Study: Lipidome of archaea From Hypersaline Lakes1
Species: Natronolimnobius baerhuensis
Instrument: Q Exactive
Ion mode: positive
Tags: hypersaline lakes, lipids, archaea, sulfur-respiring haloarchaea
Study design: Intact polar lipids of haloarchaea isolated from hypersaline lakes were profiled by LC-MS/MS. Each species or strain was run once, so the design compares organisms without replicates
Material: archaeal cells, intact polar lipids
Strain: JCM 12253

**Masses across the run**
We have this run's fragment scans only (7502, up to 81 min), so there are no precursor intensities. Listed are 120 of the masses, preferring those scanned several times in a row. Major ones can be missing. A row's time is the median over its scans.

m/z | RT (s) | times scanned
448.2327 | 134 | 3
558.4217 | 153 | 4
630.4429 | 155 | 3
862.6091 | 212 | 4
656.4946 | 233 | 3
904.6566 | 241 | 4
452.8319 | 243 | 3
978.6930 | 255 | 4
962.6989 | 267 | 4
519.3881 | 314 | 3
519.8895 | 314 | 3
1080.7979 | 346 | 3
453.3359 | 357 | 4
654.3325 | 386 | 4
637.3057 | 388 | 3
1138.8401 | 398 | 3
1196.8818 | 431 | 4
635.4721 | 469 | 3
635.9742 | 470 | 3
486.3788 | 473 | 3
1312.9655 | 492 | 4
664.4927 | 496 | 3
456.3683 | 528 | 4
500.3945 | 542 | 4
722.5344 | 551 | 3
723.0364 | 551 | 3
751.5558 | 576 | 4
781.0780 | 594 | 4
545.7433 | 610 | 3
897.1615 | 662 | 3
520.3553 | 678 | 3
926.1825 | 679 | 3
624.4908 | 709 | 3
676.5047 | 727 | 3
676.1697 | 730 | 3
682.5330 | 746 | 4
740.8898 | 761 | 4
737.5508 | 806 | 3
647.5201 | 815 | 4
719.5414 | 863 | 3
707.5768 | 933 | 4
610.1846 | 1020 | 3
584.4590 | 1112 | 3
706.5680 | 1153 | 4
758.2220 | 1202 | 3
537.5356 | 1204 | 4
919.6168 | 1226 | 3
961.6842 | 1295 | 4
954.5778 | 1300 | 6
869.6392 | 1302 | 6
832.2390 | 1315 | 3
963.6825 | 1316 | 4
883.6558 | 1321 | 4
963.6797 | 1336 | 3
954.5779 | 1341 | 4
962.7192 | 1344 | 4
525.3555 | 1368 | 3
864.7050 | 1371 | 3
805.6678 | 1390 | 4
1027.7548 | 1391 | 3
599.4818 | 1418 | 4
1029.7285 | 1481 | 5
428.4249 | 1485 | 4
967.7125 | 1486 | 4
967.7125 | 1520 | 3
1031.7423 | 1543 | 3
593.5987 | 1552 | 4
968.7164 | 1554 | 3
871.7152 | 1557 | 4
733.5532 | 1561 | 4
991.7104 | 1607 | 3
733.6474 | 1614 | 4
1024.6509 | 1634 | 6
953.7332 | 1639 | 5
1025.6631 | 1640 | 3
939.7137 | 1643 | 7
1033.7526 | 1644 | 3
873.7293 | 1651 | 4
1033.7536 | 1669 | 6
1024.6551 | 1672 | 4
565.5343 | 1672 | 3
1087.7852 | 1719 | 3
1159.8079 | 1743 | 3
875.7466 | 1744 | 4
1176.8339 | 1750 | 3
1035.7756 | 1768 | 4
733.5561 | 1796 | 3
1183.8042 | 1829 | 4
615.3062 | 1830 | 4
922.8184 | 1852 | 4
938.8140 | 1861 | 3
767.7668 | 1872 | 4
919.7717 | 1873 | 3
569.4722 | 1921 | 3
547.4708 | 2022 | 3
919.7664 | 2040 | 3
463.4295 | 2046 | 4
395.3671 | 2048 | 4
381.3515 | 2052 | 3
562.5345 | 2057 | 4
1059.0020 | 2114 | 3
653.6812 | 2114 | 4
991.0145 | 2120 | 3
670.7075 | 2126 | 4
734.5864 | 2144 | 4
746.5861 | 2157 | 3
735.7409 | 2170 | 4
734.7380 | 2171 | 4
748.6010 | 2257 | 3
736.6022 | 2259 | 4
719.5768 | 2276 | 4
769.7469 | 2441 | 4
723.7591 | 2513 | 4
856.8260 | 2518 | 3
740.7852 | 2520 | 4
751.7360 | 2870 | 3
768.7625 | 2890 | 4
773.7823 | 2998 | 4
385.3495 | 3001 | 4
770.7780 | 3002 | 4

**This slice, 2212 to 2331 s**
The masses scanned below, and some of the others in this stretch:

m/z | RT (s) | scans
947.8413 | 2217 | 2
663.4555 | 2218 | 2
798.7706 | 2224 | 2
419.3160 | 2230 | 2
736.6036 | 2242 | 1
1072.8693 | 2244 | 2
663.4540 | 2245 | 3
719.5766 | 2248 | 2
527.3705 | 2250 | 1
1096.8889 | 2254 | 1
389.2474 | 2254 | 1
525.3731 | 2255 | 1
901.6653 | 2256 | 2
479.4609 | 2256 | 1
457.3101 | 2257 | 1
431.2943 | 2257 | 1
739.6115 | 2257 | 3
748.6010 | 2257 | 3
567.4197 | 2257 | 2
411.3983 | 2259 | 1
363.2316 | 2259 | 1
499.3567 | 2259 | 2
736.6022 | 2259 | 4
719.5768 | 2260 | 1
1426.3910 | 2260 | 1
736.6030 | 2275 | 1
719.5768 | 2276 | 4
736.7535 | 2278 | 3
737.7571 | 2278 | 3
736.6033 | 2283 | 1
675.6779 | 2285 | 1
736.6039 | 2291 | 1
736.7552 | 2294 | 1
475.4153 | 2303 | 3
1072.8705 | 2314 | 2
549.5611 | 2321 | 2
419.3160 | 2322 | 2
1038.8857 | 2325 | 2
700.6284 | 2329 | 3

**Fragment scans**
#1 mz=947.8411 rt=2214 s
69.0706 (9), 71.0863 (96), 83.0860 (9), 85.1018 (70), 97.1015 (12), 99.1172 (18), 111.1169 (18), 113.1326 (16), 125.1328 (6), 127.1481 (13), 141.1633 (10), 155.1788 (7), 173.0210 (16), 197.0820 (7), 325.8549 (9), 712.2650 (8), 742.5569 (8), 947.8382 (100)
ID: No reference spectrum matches. Formula: undetermined. Small ions: 113.1326 C8H17+, 111.1169 C8H15+, 99.1172 C7H15+, 85.1018 C6H13+, 71.0863 C5H11+.

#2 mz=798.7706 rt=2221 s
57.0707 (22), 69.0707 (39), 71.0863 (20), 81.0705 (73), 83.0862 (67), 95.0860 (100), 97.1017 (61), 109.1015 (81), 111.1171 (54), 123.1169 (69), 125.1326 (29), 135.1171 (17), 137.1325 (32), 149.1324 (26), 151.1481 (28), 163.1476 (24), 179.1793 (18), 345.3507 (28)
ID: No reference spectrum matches. Formula: undetermined. Small ions: 123.1169 C9H15+, 109.1015 C8H13+, 95.0860 C7H11+, 83.0862 C6H11+, 81.0705 C6H9+.

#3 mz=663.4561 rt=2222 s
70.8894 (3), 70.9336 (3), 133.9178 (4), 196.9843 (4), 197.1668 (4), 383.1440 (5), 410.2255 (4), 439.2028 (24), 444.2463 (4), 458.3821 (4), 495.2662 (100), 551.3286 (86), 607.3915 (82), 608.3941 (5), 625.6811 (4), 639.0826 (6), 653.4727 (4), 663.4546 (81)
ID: Assigned product ions: 607.3915 C38H56O4P+, 495.2662 C30H40O4P+. [M+H]+, C42H63O4P, c1(OP(=O)(Oc2ccc(C(C)(C)C)cc2C(C)(C)C)Oc2ccc(C(C)(C)C)cc2C(C)(C)C)ccc(C(C)(C)C)cc1C(C)(C)C, Tris(2,4-di-tert-butylphenyl)phosphate [level 2]

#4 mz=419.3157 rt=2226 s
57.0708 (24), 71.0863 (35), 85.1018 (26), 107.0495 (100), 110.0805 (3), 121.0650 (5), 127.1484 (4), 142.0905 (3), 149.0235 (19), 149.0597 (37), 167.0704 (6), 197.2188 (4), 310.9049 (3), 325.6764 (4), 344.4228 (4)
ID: Assigned ions: 149.0597 C9H9O2+, 107.0495 C7H7O+, 71.0863 C5H11+. Ion C26H43O4+, likely [M+H]+ of C26H42O4; structure open. (p = 0.97)

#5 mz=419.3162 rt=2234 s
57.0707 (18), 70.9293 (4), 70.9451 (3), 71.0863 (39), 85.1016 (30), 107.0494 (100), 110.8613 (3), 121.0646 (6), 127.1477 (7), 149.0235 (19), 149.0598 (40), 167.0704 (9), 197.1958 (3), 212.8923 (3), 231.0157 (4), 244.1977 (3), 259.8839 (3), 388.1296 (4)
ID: Ion C26H43O4+, likely [M+H]+ of C26H42O4; structure open. (p = 0.96)

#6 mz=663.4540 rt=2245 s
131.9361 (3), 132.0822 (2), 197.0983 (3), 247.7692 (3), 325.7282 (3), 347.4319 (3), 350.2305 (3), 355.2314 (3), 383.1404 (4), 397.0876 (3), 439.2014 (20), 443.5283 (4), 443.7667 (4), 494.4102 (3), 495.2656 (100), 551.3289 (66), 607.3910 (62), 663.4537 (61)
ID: Ion formula probably C42H64O4P+. This spectrum alone may not be enough to confirm it.

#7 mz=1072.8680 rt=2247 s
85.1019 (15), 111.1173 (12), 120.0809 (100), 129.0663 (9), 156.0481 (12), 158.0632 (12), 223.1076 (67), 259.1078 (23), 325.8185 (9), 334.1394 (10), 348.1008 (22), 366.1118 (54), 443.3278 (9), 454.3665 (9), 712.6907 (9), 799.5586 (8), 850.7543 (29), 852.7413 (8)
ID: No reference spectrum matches. Formula: undetermined. Small ions: 129.0663 C5H9N2O2+, 120.0809 C8H10N+, 111.1173 C8H15+, 85.1019 C6H13+.

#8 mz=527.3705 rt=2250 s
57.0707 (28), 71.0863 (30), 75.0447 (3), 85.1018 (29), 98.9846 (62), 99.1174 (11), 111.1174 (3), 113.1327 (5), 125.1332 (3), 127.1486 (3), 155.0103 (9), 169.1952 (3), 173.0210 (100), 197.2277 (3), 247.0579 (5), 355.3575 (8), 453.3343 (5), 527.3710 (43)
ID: Ion C26H56O8P+, likely [M+H]+ of C26H55O8P; structure open. (p = 0.98)

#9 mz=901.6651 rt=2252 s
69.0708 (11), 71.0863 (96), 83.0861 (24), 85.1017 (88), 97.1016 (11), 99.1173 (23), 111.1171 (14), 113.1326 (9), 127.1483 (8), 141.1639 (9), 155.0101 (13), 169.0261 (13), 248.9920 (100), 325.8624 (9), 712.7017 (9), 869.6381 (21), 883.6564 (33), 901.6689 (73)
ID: Ion formula probably C47H99O11P2+. (p = 0.79)

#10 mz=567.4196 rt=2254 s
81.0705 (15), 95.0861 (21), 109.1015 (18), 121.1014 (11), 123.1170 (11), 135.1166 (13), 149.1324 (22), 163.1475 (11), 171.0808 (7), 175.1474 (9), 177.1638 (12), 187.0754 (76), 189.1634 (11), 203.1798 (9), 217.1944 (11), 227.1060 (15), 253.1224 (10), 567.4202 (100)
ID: Ion formula probably C40H55O2+. (p = 0.81)

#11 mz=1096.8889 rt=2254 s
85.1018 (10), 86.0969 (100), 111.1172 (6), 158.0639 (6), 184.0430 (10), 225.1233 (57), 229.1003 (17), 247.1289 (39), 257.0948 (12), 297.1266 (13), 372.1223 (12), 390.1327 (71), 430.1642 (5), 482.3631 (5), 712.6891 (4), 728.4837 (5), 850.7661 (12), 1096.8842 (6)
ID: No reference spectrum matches. Formula: undetermined. Small ions: 111.1172 C8H15+, 86.0969 C5H12N+, 85.1018 C6H13+.

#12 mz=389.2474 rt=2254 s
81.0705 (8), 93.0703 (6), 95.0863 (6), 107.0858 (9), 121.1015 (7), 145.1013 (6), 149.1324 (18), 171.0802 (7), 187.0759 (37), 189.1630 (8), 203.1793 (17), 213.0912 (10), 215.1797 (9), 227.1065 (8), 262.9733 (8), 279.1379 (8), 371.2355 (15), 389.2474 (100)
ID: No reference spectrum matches. Formula: undetermined. Small ions: 121.1015 C9H13+, 107.0858 C8H11+, 95.0863 C7H11+, 93.0703 C7H9+, 81.0705 C6H9+.

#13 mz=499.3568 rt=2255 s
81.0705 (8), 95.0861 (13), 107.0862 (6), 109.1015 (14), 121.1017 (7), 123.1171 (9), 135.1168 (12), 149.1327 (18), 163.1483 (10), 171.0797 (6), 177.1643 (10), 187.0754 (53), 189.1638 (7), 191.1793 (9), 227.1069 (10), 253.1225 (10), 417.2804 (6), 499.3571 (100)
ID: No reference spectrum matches. Formula: undetermined. Small ions: 163.1483 C12H19+, 149.1327 C11H17+, 123.1171 C9H15+, 109.1015 C8H13+, 95.0861 C7H11+.

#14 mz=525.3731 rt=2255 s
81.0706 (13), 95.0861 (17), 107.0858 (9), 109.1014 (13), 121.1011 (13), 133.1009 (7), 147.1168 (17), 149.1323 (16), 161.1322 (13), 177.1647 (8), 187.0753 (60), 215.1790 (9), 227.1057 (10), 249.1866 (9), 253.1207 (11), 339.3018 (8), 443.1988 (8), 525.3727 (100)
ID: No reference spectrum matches. Formula: undetermined. Small ions: 109.1014 C8H13+, 107.0858 C8H11+, 95.0861 C7H11+, 81.0706 C6H9+.

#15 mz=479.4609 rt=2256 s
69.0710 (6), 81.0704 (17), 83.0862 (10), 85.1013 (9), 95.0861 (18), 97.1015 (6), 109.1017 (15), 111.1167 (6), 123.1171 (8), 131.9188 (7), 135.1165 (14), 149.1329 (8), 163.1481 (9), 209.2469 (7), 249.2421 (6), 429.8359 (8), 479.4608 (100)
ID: Peaks explained: 95.0861 C7H11+, 81.0704 C6H9+. Ion formula probably C35H59+. (p = 0.61)

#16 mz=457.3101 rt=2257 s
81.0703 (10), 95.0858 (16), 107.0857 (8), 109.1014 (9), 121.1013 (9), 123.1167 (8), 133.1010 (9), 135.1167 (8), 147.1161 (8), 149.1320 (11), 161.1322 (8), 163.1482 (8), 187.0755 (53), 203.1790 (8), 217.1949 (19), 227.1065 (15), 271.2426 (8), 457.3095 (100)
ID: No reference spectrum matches. Formula: undetermined. Small ions: 121.1013 C9H13+, 109.1014 C8H13+, 107.0857 C8H11+, 95.0858 C7H11+, 81.0703 C6H9+.

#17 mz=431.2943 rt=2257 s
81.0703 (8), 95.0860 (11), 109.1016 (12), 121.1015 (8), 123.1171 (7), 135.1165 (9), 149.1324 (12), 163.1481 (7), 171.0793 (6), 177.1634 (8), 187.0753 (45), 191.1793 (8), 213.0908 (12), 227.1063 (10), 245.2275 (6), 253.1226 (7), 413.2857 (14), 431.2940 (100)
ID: Ion C30H39O2+, likely [M+H]+ of C30H38O2; structure open. (p = 0.83)

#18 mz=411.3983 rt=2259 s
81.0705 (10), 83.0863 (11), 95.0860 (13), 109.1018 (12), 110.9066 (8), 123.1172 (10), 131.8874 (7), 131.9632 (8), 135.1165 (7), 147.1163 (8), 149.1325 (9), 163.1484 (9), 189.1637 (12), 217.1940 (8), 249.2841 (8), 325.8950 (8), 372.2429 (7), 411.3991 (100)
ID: Ion formula probably C30H51+.

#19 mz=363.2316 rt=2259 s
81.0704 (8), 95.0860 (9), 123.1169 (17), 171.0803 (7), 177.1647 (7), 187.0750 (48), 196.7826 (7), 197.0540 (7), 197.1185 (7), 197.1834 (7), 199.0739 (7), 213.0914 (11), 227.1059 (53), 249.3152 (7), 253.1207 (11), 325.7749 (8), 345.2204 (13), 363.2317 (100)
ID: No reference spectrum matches. Formula: undetermined. Small ions: 123.1169 C9H15+, 95.0860 C7H11+, 81.0704 C6H9+.

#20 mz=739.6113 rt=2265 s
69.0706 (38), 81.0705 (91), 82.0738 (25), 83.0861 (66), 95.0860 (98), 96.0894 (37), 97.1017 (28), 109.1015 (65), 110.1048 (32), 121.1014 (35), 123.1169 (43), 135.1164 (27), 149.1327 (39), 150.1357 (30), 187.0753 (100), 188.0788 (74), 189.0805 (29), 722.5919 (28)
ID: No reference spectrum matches. Formula: undetermined. Small ions: 123.1169 C9H15+, 109.1015 C8H13+, 95.0860 C7H11+, 83.0861 C6H11+, 81.0705 C6H9+.

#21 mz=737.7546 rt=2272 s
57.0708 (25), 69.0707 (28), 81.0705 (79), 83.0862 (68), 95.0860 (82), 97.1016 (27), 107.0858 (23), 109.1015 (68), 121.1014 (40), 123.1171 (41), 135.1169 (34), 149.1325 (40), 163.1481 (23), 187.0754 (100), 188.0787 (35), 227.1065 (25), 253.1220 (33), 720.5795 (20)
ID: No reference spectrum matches. Formula: undetermined. Small ions: 123.1171 C9H15+, 109.1015 C8H13+, 95.0860 C7H11+, 83.0862 C6H11+, 81.0705 C6H9+.

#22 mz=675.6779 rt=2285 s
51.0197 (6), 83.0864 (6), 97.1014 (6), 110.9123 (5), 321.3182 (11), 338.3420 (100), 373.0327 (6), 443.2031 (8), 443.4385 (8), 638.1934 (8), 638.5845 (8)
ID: Possibly a dimer of the ion at 338.3420. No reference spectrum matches. Formula candidates: C44H87N2O2+, score 0.40. Small ions: 97.1014 C7H13+, 83.0864 C6H11+.

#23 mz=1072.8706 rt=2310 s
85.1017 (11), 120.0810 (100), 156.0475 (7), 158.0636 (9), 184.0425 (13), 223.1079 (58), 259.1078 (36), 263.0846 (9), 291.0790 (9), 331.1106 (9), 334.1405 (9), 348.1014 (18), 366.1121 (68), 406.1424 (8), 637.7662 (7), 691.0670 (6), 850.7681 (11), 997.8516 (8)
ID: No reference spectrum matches. Formula: undetermined. Small ions: 120.0810 C8H10N+, 85.1017 C6H13+.

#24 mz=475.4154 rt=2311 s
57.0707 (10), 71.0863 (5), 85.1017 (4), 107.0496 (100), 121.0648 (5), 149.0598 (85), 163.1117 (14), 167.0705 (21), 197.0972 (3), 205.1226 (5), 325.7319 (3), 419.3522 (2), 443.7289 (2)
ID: Fragments: 167.0705 C9H11O3+, 163.1117 C11H15O+, 149.0598 C9H9O2+, 107.0496 C7H7O+. Composition C31H55O3+; not identified further. (p = 1.00)

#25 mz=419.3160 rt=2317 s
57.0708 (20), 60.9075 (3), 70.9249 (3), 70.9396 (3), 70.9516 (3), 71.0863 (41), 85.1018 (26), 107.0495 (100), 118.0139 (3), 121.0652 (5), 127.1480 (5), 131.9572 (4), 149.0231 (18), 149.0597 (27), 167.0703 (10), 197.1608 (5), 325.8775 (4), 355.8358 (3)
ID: Ion C26H43O4+, likely [M+H]+ of C26H42O4; structure open. (p = 0.96)

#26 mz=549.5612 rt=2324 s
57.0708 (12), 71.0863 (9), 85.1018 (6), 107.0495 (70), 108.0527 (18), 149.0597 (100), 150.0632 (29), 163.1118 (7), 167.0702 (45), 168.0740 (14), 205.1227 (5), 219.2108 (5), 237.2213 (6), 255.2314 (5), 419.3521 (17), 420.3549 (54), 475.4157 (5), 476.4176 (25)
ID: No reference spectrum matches. Formula: undetermined. Small ions: 107.0495 C7H7O+, 85.1018 C6H13+, 71.0863 C5H11+.

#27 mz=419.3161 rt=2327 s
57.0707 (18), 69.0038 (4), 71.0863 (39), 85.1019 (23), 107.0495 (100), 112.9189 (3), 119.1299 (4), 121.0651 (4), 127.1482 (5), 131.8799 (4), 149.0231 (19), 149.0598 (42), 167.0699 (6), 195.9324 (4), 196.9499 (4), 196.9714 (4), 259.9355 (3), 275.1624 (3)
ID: Ion C26H43O4+, likely [M+H]+ of C26H42O4; structure open. (p = 0.95)

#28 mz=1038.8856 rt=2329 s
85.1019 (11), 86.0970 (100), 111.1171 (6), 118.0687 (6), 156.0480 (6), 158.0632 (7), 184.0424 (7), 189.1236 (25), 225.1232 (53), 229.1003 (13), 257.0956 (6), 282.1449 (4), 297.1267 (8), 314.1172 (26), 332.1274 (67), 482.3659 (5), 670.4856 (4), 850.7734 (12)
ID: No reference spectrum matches. Formula: undetermined. Small ions: 111.1171 C8H15+, 86.0970 C5H12N+, 85.1019 C6H13+.

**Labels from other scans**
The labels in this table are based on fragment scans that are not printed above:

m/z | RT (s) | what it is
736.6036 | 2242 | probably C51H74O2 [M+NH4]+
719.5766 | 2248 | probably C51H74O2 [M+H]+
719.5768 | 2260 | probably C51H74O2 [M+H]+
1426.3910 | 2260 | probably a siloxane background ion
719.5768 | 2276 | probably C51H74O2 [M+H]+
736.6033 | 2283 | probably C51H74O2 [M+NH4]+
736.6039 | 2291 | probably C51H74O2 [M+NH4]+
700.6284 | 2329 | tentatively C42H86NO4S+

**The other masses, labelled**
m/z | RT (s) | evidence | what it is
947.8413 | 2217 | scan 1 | unlabelled
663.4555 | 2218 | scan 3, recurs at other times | putatively Tris(2,4-di-tert-butylphenyl)phosphate, C42H63O4P [M+H]+, usually a lab contaminant (perhaps background, or a peak's tail)
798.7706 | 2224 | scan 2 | unlabelled
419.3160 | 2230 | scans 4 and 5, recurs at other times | probably C26H42O4 [M+H]+ (perhaps background, or a peak's tail)
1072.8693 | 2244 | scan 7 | unlabelled
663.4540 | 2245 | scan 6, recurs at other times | tentatively C42H64O4P+ (perhaps background, or a peak's tail)
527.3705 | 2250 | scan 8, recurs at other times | probably C26H55O8P [M+H]+ (perhaps background, or a peak's tail)
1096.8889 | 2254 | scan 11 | unlabelled
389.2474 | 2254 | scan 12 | unlabelled
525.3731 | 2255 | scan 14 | unlabelled
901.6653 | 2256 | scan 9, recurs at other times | tentatively C47H99O11P2+ (perhaps background, or a peak's tail)
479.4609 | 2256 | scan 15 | tentatively C35H59+
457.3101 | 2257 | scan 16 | unlabelled
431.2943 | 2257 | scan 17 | probably C30H38O2 [M+H]+
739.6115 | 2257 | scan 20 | unlabelled
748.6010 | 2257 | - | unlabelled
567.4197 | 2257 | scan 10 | tentatively C40H55O2+
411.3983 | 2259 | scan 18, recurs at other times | tentatively C30H51+ (perhaps background, or a peak's tail)
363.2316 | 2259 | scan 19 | unlabelled
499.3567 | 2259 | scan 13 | unlabelled
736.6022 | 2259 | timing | probably [M+NH4]+ of the molecule that gives 719.5768 (C51H74O2)
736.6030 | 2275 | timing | probably [M+NH4]+ of the molecule that gives 719.5768 (C51H74O2)
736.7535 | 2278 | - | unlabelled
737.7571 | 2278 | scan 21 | unlabelled
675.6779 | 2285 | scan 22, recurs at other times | unlabelled (perhaps background, or a peak's tail)
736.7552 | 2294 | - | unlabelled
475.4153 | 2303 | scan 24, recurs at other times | C31H55O3+ (perhaps background, or a peak's tail)
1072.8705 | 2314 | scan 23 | unlabelled
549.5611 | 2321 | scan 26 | unlabelled
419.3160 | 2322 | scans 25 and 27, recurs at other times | probably C26H42O4 [M+H]+ (perhaps background, or a peak's tail)
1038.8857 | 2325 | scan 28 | unlabelled

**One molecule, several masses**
- At 2260 s, 2 masses probably come from one molecule, C51H74O2: 719.5768 [M+H]+ and 736.6022 [M+NH4]+.
- At 2276 s, 2 masses probably come from one molecule, C51H74O2: 719.5768 [M+H]+ and 736.6030 [M+NH4]+.